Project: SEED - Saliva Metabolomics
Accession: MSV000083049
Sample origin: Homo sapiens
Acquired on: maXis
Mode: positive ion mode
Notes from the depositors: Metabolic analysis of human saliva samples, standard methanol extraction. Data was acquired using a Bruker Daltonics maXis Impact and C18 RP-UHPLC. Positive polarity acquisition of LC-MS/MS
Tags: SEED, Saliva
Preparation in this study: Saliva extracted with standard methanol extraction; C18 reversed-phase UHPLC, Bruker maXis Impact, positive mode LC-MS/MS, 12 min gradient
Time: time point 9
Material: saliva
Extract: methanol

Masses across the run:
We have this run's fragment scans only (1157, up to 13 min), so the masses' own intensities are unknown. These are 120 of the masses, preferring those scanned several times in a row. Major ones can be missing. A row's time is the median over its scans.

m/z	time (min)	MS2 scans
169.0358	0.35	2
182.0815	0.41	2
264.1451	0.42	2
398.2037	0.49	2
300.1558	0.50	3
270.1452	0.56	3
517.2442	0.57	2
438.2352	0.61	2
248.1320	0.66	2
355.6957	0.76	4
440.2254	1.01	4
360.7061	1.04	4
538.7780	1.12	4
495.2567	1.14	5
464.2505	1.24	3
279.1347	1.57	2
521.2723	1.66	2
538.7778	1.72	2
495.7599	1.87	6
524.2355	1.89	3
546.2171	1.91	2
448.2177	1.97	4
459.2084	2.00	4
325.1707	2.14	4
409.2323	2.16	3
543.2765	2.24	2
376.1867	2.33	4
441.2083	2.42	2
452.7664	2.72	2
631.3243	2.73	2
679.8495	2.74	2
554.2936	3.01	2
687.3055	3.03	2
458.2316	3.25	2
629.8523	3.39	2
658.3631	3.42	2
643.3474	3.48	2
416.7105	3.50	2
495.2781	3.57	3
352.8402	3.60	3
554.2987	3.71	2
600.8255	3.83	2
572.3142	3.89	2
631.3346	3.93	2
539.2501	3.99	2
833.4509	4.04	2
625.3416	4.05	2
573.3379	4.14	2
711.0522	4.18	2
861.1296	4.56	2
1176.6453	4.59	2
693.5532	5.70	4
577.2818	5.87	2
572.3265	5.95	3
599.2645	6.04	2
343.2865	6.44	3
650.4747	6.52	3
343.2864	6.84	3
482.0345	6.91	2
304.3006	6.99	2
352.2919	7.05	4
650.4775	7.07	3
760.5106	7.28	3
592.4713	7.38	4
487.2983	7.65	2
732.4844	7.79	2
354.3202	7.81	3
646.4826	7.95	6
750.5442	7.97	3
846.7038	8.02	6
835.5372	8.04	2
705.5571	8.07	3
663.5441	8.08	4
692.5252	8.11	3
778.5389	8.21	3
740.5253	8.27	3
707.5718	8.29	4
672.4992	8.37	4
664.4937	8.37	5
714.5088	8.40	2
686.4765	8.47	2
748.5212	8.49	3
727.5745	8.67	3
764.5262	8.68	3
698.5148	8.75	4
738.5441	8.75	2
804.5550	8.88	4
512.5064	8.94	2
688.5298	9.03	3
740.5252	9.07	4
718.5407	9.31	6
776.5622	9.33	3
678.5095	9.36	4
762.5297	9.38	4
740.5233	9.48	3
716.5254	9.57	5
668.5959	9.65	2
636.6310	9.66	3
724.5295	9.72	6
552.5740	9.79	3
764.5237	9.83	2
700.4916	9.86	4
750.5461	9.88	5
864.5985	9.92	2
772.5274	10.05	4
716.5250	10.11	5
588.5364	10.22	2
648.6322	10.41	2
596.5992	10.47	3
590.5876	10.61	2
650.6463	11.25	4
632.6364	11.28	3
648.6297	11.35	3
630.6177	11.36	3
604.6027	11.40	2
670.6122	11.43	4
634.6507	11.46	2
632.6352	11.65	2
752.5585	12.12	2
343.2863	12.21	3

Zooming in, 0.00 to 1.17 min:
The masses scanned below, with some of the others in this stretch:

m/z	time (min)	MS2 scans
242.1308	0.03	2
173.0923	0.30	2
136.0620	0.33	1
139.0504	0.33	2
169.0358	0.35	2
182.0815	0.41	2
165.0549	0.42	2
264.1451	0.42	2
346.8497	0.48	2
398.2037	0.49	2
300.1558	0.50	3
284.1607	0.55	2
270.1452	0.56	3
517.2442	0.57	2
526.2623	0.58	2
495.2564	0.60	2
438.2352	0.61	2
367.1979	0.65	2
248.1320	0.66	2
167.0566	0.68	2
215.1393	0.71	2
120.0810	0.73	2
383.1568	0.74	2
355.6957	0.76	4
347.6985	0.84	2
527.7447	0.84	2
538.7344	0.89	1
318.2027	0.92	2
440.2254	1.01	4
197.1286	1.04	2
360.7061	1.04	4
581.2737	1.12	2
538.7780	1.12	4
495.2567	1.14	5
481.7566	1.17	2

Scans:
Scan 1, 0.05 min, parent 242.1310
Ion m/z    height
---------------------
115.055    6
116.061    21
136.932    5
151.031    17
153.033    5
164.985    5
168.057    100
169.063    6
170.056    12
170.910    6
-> Candidate ion formulas, none certain: C14H16N3O+ 0.10. Low-mass fragments fit 115.055 C9H7+.

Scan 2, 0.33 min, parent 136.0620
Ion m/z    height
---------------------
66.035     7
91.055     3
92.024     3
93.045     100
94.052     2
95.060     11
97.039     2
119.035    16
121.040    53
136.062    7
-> The ion is C5H6N5+.

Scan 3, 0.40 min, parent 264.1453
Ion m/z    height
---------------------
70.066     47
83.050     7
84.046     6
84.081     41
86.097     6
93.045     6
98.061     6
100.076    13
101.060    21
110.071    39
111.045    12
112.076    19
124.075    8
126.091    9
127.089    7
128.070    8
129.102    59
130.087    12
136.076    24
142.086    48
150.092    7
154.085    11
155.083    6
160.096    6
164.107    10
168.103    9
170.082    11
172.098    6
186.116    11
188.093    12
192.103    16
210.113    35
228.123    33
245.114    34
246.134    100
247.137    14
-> The ion is C11H22NO6+. Another ion of the same compound would help confirm this.
Annotated peaks: m/z 70.066 C4H8N+ | m/z 83.050 C5H7O+ | m/z 84.081 C5H10N+ | m/z 86.097 C5H12N+ | m/z 98.061 C5H8NO+ | m/z 100.076 C5H10NO+ | m/z 101.060 C5H9O2+ | m/z 111.045 C6H7O2+ | m/z 112.076 C6H10NO+ | m/z 126.091 C7H12NO+ | m/z 128.070 C6H10NO2+ | m/z 130.087 C6H12NO2+ | m/z 136.076 C8H10NO+ | m/z 142.086 C7H12NO2+ | m/z 150.092 C9H12NO+ | m/z 164.107 C10H14NO+ | m/z 168.103 C9H14NO2+ | m/z 170.082 C8H12NO3+ | m/z 172.098 C8H14NO3+ loss of C3H8O3 | m/z 188.093 C8H14NO4+ loss of C3H8O2 | m/z 192.103 C11H14NO2+ | m/z 210.113 C11H16NO3+ loss of 3 H2O | m/z 228.123 C11H18NO4+ loss of 2 H2O | m/z 246.134 C11H20NO5+ loss of H2O

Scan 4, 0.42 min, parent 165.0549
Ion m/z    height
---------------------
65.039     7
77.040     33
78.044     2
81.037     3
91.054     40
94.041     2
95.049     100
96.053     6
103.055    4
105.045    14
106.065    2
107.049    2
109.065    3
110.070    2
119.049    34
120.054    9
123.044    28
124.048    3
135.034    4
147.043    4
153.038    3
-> The ion is C9H9O3+. May be an in-source fragment.
Annotated peaks: m/z 65.039 C5H5+ | m/z 77.040 C6H5+ loss of C3H4O3 | m/z 91.054 C7H7+ loss of C2H2O3 | m/z 95.049 C6H7O+ loss of C3H2O2 | m/z 119.049 C8H7O+ loss of CH2O2 | m/z 123.044 C7H7O2+ loss of C2H2O

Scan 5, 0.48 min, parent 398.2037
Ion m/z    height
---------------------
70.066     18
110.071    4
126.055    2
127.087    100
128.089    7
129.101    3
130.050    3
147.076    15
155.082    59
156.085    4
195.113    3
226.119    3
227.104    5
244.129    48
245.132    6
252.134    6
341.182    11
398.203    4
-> Ion C17H28N5O6+, likely [M+H]+ of C17H27N5O6; structure open. Class: Polypeptides.
Structure candidates for C17H27N5O6 [M+H]+, most likely first: NCC(=O)N1CCCC1C(=O)N1CCCC1C(=O)NC(CCC(N)=O)C(=O)O (in silico), p=0.22 | none of these, p=0.78
Annotated peaks: m/z 70.066 C4H8N+ | m/z 110.071 C5H8N3+ | m/z 127.087 C6H11N2O+ | m/z 147.076 C5H11N2O3+ | m/z 155.082 C7H11N2O2+ | m/z 227.104 C10H15N2O4+ | m/z 244.129 C10H18N3O4+ | m/z 252.134 C12H18N3O3+ | m/z 341.182 C15H25N4O5+ loss of C2H3NO | m/z 398.203 C17H28N5O6+ precursor

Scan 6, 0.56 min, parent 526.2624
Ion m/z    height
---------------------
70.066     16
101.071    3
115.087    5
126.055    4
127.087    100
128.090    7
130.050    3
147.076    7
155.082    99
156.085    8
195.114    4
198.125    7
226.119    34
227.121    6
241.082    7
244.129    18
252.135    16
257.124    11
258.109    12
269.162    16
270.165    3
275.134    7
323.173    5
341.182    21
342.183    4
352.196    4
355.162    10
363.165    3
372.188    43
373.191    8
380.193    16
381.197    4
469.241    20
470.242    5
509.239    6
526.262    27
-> Ion C22H36N7O8+, likely [M+H]+ of C22H35N7O8; structure open. Class: Polypeptides.
Structure candidates for C22H35N7O8 [M+H]+, most likely first: NCC(=O)N1CCCC1C(=O)N1CCCC1C(=O)NC(CCC(N)=O)C(=O)NC(CCC(N)=O)C(=O)O (in silico), p=0.23 | none of these, p=0.77
Annotated peaks: m/z 70.066 C4H8N+ | m/z 115.087 C5H11N2O+ | m/z 127.087 C6H11N2O+ | m/z 147.076 C5H11N2O3+ | m/z 155.082 C7H11N2O2+ | m/z 195.114 C10H15N2O2+ | m/z 198.125 C9H16N3O2+ | m/z 226.119 C10H16N3O3+ | m/z 241.082 C10H13N2O5+ | m/z 244.129 C10H18N3O4+ | m/z 252.135 C12H18N3O3+ | m/z 341.182 C15H25N4O5+ | m/z 355.162 C15H23N4O6+ | m/z 372.188 C15H26N5O6+ | m/z 380.193 C17H26N5O5+ | m/z 469.241 C20H33N6O7+ loss of C2H3NO | m/z 509.239 C22H33N6O8+ loss of NH3 | m/z 526.262 C22H36N7O8+ precursor

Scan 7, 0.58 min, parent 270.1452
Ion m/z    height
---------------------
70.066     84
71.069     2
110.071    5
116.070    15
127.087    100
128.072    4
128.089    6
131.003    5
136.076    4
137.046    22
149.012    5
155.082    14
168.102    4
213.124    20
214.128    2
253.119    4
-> The ion is C12H20N3O4+.
Annotated peaks: m/z 70.066 C4H8N+ | m/z 110.071 C5H8N3+ | m/z 116.070 C5H10NO2+ | m/z 127.087 C6H11N2O+ | m/z 137.046 C7H7NO2+• | m/z 155.082 C7H11N2O2+ | m/z 213.124 C10H17N2O3+ loss of C2H3NO

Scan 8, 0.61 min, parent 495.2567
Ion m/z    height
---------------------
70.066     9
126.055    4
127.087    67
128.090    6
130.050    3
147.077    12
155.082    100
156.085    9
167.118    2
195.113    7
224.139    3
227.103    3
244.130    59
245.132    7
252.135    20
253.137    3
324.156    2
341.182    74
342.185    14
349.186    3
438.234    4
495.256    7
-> Ion C22H35N6O7+, likely [M+H]+ of C22H34N6O7; structure open. Class: Polypeptides.
Structure candidates for C22H34N6O7 [M+H]+, most likely first: NCC(=O)N1CCCC1C(=O)N1CCCC1C(=O)N1CCCC1C(=O)NC(CCC(N)=O)C(=O)O (in silico), p=0.23 | none of these, p=0.77
Annotated peaks: m/z 70.066 C4H8N+ | m/z 127.087 C6H11N2O+ | m/z 147.077 C5H11N2O3+ | m/z 155.082 C7H11N2O2+ | m/z 195.113 C10H15N2O2+ | m/z 244.130 C10H18N3O4+ | m/z 252.135 C12H18N3O3+ | m/z 341.182 C15H25N4O5+ | m/z 495.256 C22H35N6O7+ precursor

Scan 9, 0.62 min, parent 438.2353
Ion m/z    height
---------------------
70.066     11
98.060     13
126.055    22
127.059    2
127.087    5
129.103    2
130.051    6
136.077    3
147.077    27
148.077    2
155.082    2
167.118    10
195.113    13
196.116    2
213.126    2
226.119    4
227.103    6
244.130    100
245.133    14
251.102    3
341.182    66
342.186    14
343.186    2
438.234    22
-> Ion C20H32N5O6+, likely [M+H]+ of C20H31N5O6; structure open. Class: Polypeptides.
Structure candidates for C20H31N5O6 [M+H]+, most likely first: NC(=O)CCC(NC(=O)C1CCCN1C(=O)C1CCCN1C(=O)C1CCCN1)C(=O)O (in silico), p=0.22 | none of these, p=0.78
Annotated peaks: m/z 70.066 C4H8N+ | m/z 98.060 C5H8NO+ | m/z 126.055 C6H8NO2+ | m/z 127.087 C6H11N2O+ | m/z 130.051 C5H8NO3+ | m/z 147.077 C5H11N2O3+ | m/z 167.118 C9H15N2O+ | m/z 195.113 C10H15N2O2+ | m/z 227.103 C10H15N2O4+ | m/z 244.130 C10H18N3O4+ | m/z 341.182 C15H25N4O5+ loss of C5H7NO | m/z 438.234 C20H32N5O6+ precursor

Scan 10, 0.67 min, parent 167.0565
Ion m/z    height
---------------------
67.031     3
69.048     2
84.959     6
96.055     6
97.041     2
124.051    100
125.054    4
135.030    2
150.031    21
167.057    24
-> Ion C6H7N4O2+, likely [M+H]+ of C6H6N4O2; structure open.
Structure candidates for C6H6N4O2 [M+H]+, most likely first: 7-methylxanthine, Cn1cnc2nc(O)nc(O)c21, p=0.12 | Cn1c(O)nc(O)c2ncnc1-2 (in silico), p=0.05 | none of these, p=0.83
Annotated peaks: m/z 96.055 C4H6N3+ loss of C2HNO2 | m/z 124.051 C5H6N3O+ loss of HNCO | m/z 150.031 C6H4N3O2+ loss of NH3 | m/z 167.057 C6H7N4O2+ precursor

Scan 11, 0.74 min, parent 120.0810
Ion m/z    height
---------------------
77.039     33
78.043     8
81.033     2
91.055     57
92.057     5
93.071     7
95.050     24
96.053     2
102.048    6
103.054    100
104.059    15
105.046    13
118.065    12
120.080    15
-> The ion is C8H10N+.
Annotated peaks: m/z 77.039 C6H5+ loss of C2H5N | m/z 91.055 C7H7+ loss of CH3N | m/z 93.071 C7H9+ loss of HCN | m/z 103.054 C8H7+ loss of NH3 | m/z 120.080 C8H10N+ precursor

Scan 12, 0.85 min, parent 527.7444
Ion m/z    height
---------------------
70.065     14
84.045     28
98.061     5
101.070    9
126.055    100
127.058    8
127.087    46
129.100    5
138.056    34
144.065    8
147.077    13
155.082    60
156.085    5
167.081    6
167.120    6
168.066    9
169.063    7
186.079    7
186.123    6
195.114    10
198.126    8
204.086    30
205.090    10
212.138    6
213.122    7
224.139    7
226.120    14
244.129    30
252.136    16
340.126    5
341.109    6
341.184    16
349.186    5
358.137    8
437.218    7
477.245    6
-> Low-mass fragments fit 138.056 C7H8NO2+, 101.070 C4H9N2O+, 84.045 C4H6NO+, 70.065 C4H8N+. Commonly read as 84.045 (glutamate or glutamine fragment), though other structures fit.

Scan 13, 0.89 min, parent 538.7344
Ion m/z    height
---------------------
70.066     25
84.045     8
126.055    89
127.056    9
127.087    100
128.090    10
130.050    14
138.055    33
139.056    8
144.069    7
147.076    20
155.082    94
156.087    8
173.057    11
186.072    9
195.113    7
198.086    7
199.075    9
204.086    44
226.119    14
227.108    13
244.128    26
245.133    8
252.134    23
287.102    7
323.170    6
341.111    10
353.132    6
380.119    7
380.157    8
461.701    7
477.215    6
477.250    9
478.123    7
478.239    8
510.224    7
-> Low-mass fragments fit 147.076 C5H11N2O3+, 130.050 C5H8NO3+, 84.045 C4H6NO+, 70.066 C4H8N+. Commonly read as 70.066 (proline immonium), though other structures fit.

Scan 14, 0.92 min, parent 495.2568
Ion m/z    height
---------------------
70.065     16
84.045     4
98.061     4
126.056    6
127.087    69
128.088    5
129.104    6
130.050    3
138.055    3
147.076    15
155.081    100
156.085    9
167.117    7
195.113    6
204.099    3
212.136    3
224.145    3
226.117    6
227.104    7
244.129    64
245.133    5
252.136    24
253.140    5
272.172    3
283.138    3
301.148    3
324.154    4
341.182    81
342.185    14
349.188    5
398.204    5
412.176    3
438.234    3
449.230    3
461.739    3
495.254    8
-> Ion C22H35N6O7+, likely [M+H]+ of C22H34N6O7; structure open. Class: Polypeptides.
Structure candidates for C22H34N6O7 [M+H]+, most likely first: NCC(=O)N1CCCC1C(=O)N1CCCC1C(=O)N1CCCC1C(=O)NC(CCC(N)=O)C(=O)O (in silico), p=0.23 | none of these, p=0.77
Annotated peaks: m/z 70.065 C4H8N+ | m/z 98.061 C5H8NO+ | m/z 126.056 C6H8NO2+ | m/z 127.087 C6H11N2O+ | m/z 147.076 C5H11N2O3+ | m/z 155.081 C7H11N2O2+ | m/z 195.113 C10H15N2O2+ | m/z 244.129 C10H18N3O4+ | m/z 252.136 C12H18N3O3+ | m/z 349.188 C17H25N4O4+ | m/z 398.204 C17H28N5O6+ loss of C5H7NO | m/z 495.254 C22H35N6O7+ precursor

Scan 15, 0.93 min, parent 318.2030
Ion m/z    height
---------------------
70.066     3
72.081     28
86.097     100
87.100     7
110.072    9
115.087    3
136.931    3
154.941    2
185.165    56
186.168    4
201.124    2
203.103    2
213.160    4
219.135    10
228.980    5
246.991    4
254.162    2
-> Level 3: related to the [M+H]+ ion of Leucylvaline, CC(C)CC(N)C(=O)NC(C(=O)O)C(C)C, with +C3H5NO2 (+87.0320 Da). 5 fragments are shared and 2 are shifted. That gives C14H27N3O5 ([M+H]+). The formula is firmer than the structure.
Annotated peaks: m/z 70.066 C4H8N+ | m/z 72.081 C4H10N+ | m/z 86.097 C5H12N+ | m/z 185.165 C10H21N2O+ | m/z 203.103 C8H15N2O4+ | m/z 219.135 C9H19N2O4+ loss of C5H9NO

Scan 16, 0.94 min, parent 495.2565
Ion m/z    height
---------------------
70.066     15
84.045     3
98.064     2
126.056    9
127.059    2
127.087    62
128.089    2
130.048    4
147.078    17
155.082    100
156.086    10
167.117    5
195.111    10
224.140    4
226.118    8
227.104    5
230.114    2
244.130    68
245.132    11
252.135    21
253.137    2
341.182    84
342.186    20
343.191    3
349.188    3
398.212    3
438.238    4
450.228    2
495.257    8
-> Ion C22H35N6O7+, likely [M+H]+ of C22H34N6O7; structure open.
Structure candidates for C22H34N6O7 [M+H]+, most likely first: NCC(=O)N1CCCC1C(=O)N1CCCC1C(=O)N1CCCC1C(=O)NC(CCC(N)=O)C(=O)O (in silico), p=0.23 | none of these, p=0.77
Annotated peaks: m/z 70.066 C4H8N+ | m/z 126.056 C6H8NO2+ | m/z 127.087 C6H11N2O+ | m/z 147.078 C5H11N2O3+ | m/z 155.082 C7H11N2O2+ | m/z 226.118 C10H16N3O3+ | m/z 244.130 C10H18N3O4+ | m/z 252.135 C12H18N3O3+ | m/z 341.182 C15H25N4O5+ | m/z 438.238 C20H32N5O6+ loss of C2H3NO | m/z 495.257 C22H35N6O7+ precursor

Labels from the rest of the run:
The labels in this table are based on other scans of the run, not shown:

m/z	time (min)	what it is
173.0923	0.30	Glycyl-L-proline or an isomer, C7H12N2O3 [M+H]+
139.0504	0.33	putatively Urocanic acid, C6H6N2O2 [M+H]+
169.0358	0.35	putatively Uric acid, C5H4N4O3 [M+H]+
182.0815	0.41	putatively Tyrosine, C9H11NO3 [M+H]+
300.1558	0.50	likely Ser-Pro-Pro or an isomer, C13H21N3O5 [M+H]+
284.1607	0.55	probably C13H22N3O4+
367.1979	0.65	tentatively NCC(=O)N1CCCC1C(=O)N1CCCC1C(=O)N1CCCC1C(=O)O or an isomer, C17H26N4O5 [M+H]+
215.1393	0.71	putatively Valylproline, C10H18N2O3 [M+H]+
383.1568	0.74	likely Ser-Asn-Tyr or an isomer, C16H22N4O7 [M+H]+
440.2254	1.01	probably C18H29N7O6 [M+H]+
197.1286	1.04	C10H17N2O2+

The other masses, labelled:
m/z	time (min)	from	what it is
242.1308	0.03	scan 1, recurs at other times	unlabelled (perhaps background, or a peak's tail)
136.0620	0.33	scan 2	probably C5H6N5+
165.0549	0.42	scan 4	C9H9O3+
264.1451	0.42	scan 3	probably C11H22NO6+
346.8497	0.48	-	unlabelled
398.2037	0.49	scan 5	probably C17H27N5O6 [M+H]+
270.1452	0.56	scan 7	C12H20N3O4+
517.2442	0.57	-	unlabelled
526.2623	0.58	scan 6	probably C22H35N7O8 [M+H]+
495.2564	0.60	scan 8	probably C22H34N6O7 [M+H]+
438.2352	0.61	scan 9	probably C20H31N5O6 [M+H]+
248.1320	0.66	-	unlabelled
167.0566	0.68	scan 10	probably C6H6N4O2 [M+H]+
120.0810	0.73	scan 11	C8H10N+
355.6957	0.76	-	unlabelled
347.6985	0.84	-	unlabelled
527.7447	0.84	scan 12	unlabelled
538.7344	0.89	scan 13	unlabelled
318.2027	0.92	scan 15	probably C14H27N3O5 [M+H]+
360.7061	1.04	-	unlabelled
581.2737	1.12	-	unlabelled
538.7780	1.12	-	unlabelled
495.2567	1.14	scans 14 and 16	probably C22H34N6O7 [M+H]+
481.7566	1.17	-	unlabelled